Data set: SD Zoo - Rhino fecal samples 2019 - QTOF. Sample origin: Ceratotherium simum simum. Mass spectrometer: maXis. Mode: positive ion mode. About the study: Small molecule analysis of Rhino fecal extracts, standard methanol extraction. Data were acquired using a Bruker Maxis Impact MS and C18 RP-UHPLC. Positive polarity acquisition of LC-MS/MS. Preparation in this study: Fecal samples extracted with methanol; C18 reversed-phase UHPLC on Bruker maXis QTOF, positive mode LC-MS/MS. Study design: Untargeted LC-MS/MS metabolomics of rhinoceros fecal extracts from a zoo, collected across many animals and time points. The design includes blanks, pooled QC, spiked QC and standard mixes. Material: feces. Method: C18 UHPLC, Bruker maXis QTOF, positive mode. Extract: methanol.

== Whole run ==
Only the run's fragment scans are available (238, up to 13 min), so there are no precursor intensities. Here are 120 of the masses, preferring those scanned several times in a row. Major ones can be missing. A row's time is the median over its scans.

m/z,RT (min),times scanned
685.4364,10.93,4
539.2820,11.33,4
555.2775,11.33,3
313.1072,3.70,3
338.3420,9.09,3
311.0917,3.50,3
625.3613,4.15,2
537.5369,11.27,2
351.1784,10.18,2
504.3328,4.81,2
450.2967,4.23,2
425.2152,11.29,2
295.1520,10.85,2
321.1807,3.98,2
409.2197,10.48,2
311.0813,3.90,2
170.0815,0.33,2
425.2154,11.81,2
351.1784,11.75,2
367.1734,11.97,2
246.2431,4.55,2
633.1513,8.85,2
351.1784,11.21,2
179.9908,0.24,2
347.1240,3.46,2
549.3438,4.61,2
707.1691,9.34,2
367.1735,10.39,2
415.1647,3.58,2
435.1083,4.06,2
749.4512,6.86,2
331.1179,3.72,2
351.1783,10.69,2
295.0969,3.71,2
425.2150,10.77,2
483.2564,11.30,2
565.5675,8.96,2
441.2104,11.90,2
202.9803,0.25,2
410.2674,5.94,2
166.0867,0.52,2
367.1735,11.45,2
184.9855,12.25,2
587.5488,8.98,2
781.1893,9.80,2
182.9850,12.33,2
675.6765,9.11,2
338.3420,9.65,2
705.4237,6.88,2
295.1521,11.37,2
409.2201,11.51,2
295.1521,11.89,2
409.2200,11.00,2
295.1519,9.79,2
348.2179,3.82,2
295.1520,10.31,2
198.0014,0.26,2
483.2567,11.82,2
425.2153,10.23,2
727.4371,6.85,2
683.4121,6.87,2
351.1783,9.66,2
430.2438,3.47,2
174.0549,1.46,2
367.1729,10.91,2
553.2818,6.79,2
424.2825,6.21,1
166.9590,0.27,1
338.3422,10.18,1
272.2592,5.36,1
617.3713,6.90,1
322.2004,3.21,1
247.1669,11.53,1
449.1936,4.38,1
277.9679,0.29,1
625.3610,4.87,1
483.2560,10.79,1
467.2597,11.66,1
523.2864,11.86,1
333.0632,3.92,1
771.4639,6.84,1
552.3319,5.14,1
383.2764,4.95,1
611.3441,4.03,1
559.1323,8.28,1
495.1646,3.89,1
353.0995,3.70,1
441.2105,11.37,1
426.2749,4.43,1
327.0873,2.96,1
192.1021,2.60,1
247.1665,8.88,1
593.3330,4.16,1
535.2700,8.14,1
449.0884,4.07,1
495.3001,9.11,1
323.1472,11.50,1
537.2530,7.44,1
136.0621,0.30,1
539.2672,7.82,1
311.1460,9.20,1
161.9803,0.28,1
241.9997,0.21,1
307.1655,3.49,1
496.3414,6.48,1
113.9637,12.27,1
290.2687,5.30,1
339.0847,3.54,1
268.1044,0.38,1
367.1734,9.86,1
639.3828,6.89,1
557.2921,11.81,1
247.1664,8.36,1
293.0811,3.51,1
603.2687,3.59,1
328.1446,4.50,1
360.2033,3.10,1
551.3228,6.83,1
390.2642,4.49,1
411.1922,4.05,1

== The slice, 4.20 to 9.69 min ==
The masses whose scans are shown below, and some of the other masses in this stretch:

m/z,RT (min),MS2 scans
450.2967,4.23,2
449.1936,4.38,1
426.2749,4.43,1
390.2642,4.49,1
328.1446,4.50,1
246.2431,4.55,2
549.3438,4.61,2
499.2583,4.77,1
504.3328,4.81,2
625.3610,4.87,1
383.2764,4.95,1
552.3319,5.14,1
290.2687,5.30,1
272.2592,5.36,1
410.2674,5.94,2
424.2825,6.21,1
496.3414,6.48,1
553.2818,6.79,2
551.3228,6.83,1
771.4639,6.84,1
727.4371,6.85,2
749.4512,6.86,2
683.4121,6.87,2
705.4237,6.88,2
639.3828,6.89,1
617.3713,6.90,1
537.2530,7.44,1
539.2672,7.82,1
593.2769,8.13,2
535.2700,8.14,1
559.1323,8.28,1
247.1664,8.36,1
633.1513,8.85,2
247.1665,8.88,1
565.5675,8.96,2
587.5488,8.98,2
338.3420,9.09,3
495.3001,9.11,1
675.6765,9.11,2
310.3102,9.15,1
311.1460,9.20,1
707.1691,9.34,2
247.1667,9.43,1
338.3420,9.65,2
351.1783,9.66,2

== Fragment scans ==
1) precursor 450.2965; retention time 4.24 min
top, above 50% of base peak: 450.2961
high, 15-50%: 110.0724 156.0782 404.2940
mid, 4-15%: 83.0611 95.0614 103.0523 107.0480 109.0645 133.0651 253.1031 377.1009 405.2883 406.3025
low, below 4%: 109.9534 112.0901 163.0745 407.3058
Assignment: Ion C24H40N3O5+, likely [M+H]+ of C24H39N3O5; structure open. A better scan would help confirm this.

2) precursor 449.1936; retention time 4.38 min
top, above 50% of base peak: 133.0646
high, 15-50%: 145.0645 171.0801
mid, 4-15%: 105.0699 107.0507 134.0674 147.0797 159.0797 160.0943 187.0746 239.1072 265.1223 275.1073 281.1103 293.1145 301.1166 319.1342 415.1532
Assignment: Fragment formulas: 145.0645 C10H9O+, 133.0646 C9H9O+. Ion C27H29O6+, likely [M+H]+ of C27H28O6; structure open.

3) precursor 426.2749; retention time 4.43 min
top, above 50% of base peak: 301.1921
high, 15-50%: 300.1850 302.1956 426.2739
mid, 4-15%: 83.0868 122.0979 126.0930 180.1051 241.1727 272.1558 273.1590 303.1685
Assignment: Fragment formulas: 303.1685 C17H23N2O3+, 301.1921 C18H25N2O2+, 273.1590 C16H21N2O2+, 83.0868 C6H11+. Tentative composition C25H36N3O3+.

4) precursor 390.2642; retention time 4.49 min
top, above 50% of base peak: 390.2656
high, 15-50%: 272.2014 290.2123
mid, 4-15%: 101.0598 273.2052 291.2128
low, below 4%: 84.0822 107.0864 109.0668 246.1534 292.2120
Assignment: Peaks explained: 290.2123 C18H28NO2+, 272.2014 C18H26NO+, 101.0598 C5H9O2+. Ion C23H36NO4+, likely [M+H]+ of C23H35NO4; structure open.

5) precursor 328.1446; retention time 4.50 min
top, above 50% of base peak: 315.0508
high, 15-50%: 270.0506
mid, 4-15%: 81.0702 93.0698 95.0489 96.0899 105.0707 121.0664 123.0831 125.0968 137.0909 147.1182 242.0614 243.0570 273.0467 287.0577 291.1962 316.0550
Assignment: By mass alone: 147.1182 C11H15+, 105.0707 C8H9+, 93.0698 C7H9+, 81.0702 C6H9+.

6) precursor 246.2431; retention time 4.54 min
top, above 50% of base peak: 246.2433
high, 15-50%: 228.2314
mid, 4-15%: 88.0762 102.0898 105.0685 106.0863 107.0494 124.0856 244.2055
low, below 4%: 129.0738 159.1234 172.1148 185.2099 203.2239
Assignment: Tentative composition C14H32NO2+. A better scan would help confirm this.

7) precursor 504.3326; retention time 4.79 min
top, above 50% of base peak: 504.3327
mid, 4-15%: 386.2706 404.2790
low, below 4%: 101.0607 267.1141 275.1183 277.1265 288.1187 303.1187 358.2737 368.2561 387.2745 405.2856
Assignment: Assigned ions: 404.2790 C24H38NO4+, 386.2706 C24H36NO3+, 101.0607 C5H9O2+. Tentative composition C29H46NO6+.

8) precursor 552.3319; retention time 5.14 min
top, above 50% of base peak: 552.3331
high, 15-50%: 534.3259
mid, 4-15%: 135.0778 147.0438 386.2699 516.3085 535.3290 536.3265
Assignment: Fragments: 534.3259 C33H44NO5+, 516.3085 C33H42NO4+, 386.2699 C24H36NO3+, 147.0438 C9H7O2+. Tentative composition C33H46NO6+.

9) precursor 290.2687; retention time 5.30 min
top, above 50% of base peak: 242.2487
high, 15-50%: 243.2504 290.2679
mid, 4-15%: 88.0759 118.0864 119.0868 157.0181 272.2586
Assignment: Fragments: 272.2586 C16H34NO2+, 242.2487 C15H32NO+, 119.0868 C9H11+, 118.0864 C5H12NO2+, 88.0759 C4H10NO+. Ion C16H36NO3+, likely [M+H]+ of C16H35NO3; structure open. Class: Organonitrogen compounds.
Structure candidates for C16H35NO3 [M+H]+, most likely first: N,N-bis(2-hydroxyethyl)dodecan-1-amine oxide, CCCCCCCCCCCC[N+]([O-])(CCO)CCO, p=0.46; other, p=0.54

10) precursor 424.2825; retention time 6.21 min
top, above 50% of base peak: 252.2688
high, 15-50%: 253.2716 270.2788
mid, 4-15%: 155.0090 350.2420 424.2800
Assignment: Probably LPE O-15:1, C20H42NO6P, as [M+H]+.

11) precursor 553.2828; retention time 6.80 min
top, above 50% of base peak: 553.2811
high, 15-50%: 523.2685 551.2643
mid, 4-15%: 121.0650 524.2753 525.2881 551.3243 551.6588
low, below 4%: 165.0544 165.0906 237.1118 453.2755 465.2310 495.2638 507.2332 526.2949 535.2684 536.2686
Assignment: Mass differences fit CO to 525.2881.

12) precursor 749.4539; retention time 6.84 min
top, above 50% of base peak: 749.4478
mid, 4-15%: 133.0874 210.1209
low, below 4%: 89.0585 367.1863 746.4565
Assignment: Tentative composition C34H69O17+. A better scan would help confirm this.

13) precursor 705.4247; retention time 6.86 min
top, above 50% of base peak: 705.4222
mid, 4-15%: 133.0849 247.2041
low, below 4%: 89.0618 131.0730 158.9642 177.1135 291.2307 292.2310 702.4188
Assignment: Tentative composition C32H65O16+. A better scan would help confirm this.

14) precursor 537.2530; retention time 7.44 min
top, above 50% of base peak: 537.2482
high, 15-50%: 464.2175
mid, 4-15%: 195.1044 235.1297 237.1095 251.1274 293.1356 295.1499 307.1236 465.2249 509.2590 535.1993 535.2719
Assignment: Ion C32H33N4O4+, likely [M+H]+ of C32H32N4O4; structure open. A better scan would help confirm this.
Structure candidates for C32H32N4O4 [M+H]+, most likely first: C=Cc1c(C)c2cc3nc(cc4[nH]c(cc5nc(cc1[nH]2)C(C)=C5CC)c(C)c4C(=O)O)C(CCC(=O)O)=C3C, p=0.08; CCC1=C(C)C2=CC3=NC(=CC4=NC(=CC5=NC(=CC1=N2)C(C)=C5)C(C)=C4CCC(=O)O)C(CCC(=O)O)=C3C, p=0.04; other, p=0.88

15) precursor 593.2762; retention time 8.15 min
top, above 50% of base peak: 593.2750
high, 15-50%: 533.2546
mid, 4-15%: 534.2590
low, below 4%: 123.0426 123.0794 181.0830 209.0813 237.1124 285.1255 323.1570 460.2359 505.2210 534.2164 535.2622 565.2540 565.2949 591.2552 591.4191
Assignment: Tentative composition C32H42NaO9+. A better scan would help confirm this.

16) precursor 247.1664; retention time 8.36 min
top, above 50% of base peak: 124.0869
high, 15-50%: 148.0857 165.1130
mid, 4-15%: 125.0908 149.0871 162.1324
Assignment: Fragment formulas: 165.1130 C8H13N4+, 124.0869 C6H10N3+. Tentative composition C12H19N6+.

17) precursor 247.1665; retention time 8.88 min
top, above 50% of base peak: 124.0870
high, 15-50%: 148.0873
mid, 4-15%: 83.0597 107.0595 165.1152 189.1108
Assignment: Peaks explained: 148.0873 C8H10N3+, 124.0870 C6H10N3+, 107.0595 C6H7N2+, 83.0597 C4H7N2+. Tentative composition C12H19N6+.

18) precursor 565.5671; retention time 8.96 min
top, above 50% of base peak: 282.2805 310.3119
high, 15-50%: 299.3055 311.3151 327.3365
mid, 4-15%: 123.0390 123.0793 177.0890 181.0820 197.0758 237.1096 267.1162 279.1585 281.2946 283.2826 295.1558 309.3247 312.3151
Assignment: Peaks explained: 327.3365 C20H43N2O+, 310.3119 C20H40NO+, 299.3055 C18H39N2O+, 282.2805 C18H36NO+. [M+H]+ of C36H72N2O2; probably N-[2-(hexadecanoylamino)ethyl]octadecanamide, CCCCCCCCCCCCCCCCCC(=O)NCCNC(=O)CCCCCCCCCCCCCCC or a near isomer. Class: Fatty Acyls.

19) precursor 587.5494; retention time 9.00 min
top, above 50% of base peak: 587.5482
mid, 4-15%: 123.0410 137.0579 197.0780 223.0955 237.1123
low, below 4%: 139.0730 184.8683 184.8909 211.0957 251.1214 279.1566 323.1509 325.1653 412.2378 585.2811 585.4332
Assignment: Comes out with scan 18, and the two masses fit one molecule, C36H72N2O2, as [M+H]+ there and [M+Na]+ here. That would make the ion C36H72N2NaO2+.

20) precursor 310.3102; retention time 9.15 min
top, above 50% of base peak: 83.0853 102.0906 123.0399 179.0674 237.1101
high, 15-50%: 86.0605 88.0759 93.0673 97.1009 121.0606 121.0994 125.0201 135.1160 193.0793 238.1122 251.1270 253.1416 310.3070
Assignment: Tentative composition C20H40NO+. A better scan would help confirm this. Much of the strong signal is not assigned to this ion.

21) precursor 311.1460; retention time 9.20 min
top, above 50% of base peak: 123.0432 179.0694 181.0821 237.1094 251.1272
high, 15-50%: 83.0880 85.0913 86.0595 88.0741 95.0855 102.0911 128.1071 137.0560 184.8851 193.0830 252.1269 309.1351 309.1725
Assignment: Tentative composition C14H24NaO6+. A better scan would help confirm this.

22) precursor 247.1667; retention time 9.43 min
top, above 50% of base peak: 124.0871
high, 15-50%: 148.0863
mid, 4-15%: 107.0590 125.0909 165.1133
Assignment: Assigned product ions: 165.1133 C8H13N4+, 148.0863 C8H10N3+, 124.0871 C6H10N3+. Tentative composition C12H19N6+.

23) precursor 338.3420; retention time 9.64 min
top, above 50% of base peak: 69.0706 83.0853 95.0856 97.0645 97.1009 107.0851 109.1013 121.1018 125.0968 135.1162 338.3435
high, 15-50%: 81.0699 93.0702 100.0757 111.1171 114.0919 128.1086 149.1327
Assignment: Fragment formulas: 135.1162 C10H15+, 97.1009 C7H13+, 95.0856 C7H11+, 83.0853 C6H11+. Ion C22H44NO+, likely [M+H]+ of C22H43NO; structure open. Class: Fatty Acyls.

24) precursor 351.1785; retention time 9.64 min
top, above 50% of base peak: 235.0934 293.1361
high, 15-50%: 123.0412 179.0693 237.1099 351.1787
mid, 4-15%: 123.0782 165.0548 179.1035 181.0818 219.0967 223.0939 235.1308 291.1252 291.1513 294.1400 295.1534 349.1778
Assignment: Assigned product ions: 293.1361 C14H22NaO5+, 237.1099 C11H18NaO4+, 235.0934 C11H16NaO4+, 123.0412 C5H8NaO2+. Ion C17H28NaO6+, likely [M+Na]+ of C17H28O6; structure open.

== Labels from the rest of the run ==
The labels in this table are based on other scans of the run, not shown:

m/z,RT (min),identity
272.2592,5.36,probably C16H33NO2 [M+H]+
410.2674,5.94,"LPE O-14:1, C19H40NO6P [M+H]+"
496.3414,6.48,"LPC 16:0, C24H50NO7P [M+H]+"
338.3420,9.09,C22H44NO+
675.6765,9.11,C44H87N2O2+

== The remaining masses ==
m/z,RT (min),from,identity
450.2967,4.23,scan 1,probably C24H39N3O5 [M+H]+
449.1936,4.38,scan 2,probably C27H28O6 [M+H]+
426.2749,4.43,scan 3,tentatively C25H36N3O3+
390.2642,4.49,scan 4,probably C23H35NO4 [M+H]+
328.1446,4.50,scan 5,unknown
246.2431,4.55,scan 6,tentatively C14H32NO2+
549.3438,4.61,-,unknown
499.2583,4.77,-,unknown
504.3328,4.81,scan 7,tentatively C29H46NO6+
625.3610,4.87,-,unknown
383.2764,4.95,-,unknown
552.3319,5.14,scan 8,tentatively C33H46NO6+
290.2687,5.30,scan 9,probably C16H35NO3 [M+H]+
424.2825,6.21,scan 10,"likely LPE O-15:1, C20H42NO6P [M+H]+"
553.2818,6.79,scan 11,unknown
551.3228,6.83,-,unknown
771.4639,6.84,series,"probably an ethoxylated polymer, in a series with steps of C2H4O"
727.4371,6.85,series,"probably an ethoxylated polymer, in a series with steps of C2H4O"
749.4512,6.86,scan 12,"tentatively C34H69O17+, in a PEG-type series, so probably a contaminant"
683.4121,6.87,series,"probably an ethoxylated polymer, in a series with steps of C2H4O"
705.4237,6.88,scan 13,"tentatively C32H65O16+, in a PEG-type series, so probably a contaminant"
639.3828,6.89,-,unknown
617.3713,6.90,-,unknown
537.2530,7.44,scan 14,probably C32H32N4O4 [M+H]+
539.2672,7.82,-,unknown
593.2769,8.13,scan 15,tentatively C32H42NaO9+
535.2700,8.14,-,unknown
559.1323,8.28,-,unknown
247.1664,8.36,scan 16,tentatively C12H19N6+
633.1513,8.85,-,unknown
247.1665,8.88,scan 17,tentatively C12H19N6+
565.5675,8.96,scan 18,"likely N-[2-(hexadecanoylamino)ethyl]octadecanamide or an isomer, C36H72N2O2 [M+H]+, usually a lab contaminant"
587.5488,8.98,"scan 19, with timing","probably [M+Na]+ of the molecule that gives 565.5675 (likely N-[2-(hexadecanoylamino)ethyl]octadecanamide or an isomer), usually a lab contaminant"
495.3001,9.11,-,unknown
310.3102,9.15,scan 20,tentatively C20H40NO+ (the spectrum may be mixed)
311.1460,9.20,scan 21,tentatively C14H24NaO6+
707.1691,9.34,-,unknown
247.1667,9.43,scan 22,tentatively C12H19N6+
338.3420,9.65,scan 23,probably C22H43NO [M+H]+
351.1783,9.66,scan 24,probably C17H28O6 [M+Na]+

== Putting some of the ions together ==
- At 8.96 min, 2 masses probably come from one molecule, likely N-[2-(hexadecanoylamino)ethyl]octadecanamide or an isomer (C36H72N2O2), usually a lab contaminant: 565.5675 [M+H]+ and 587.5488 [M+Na]+.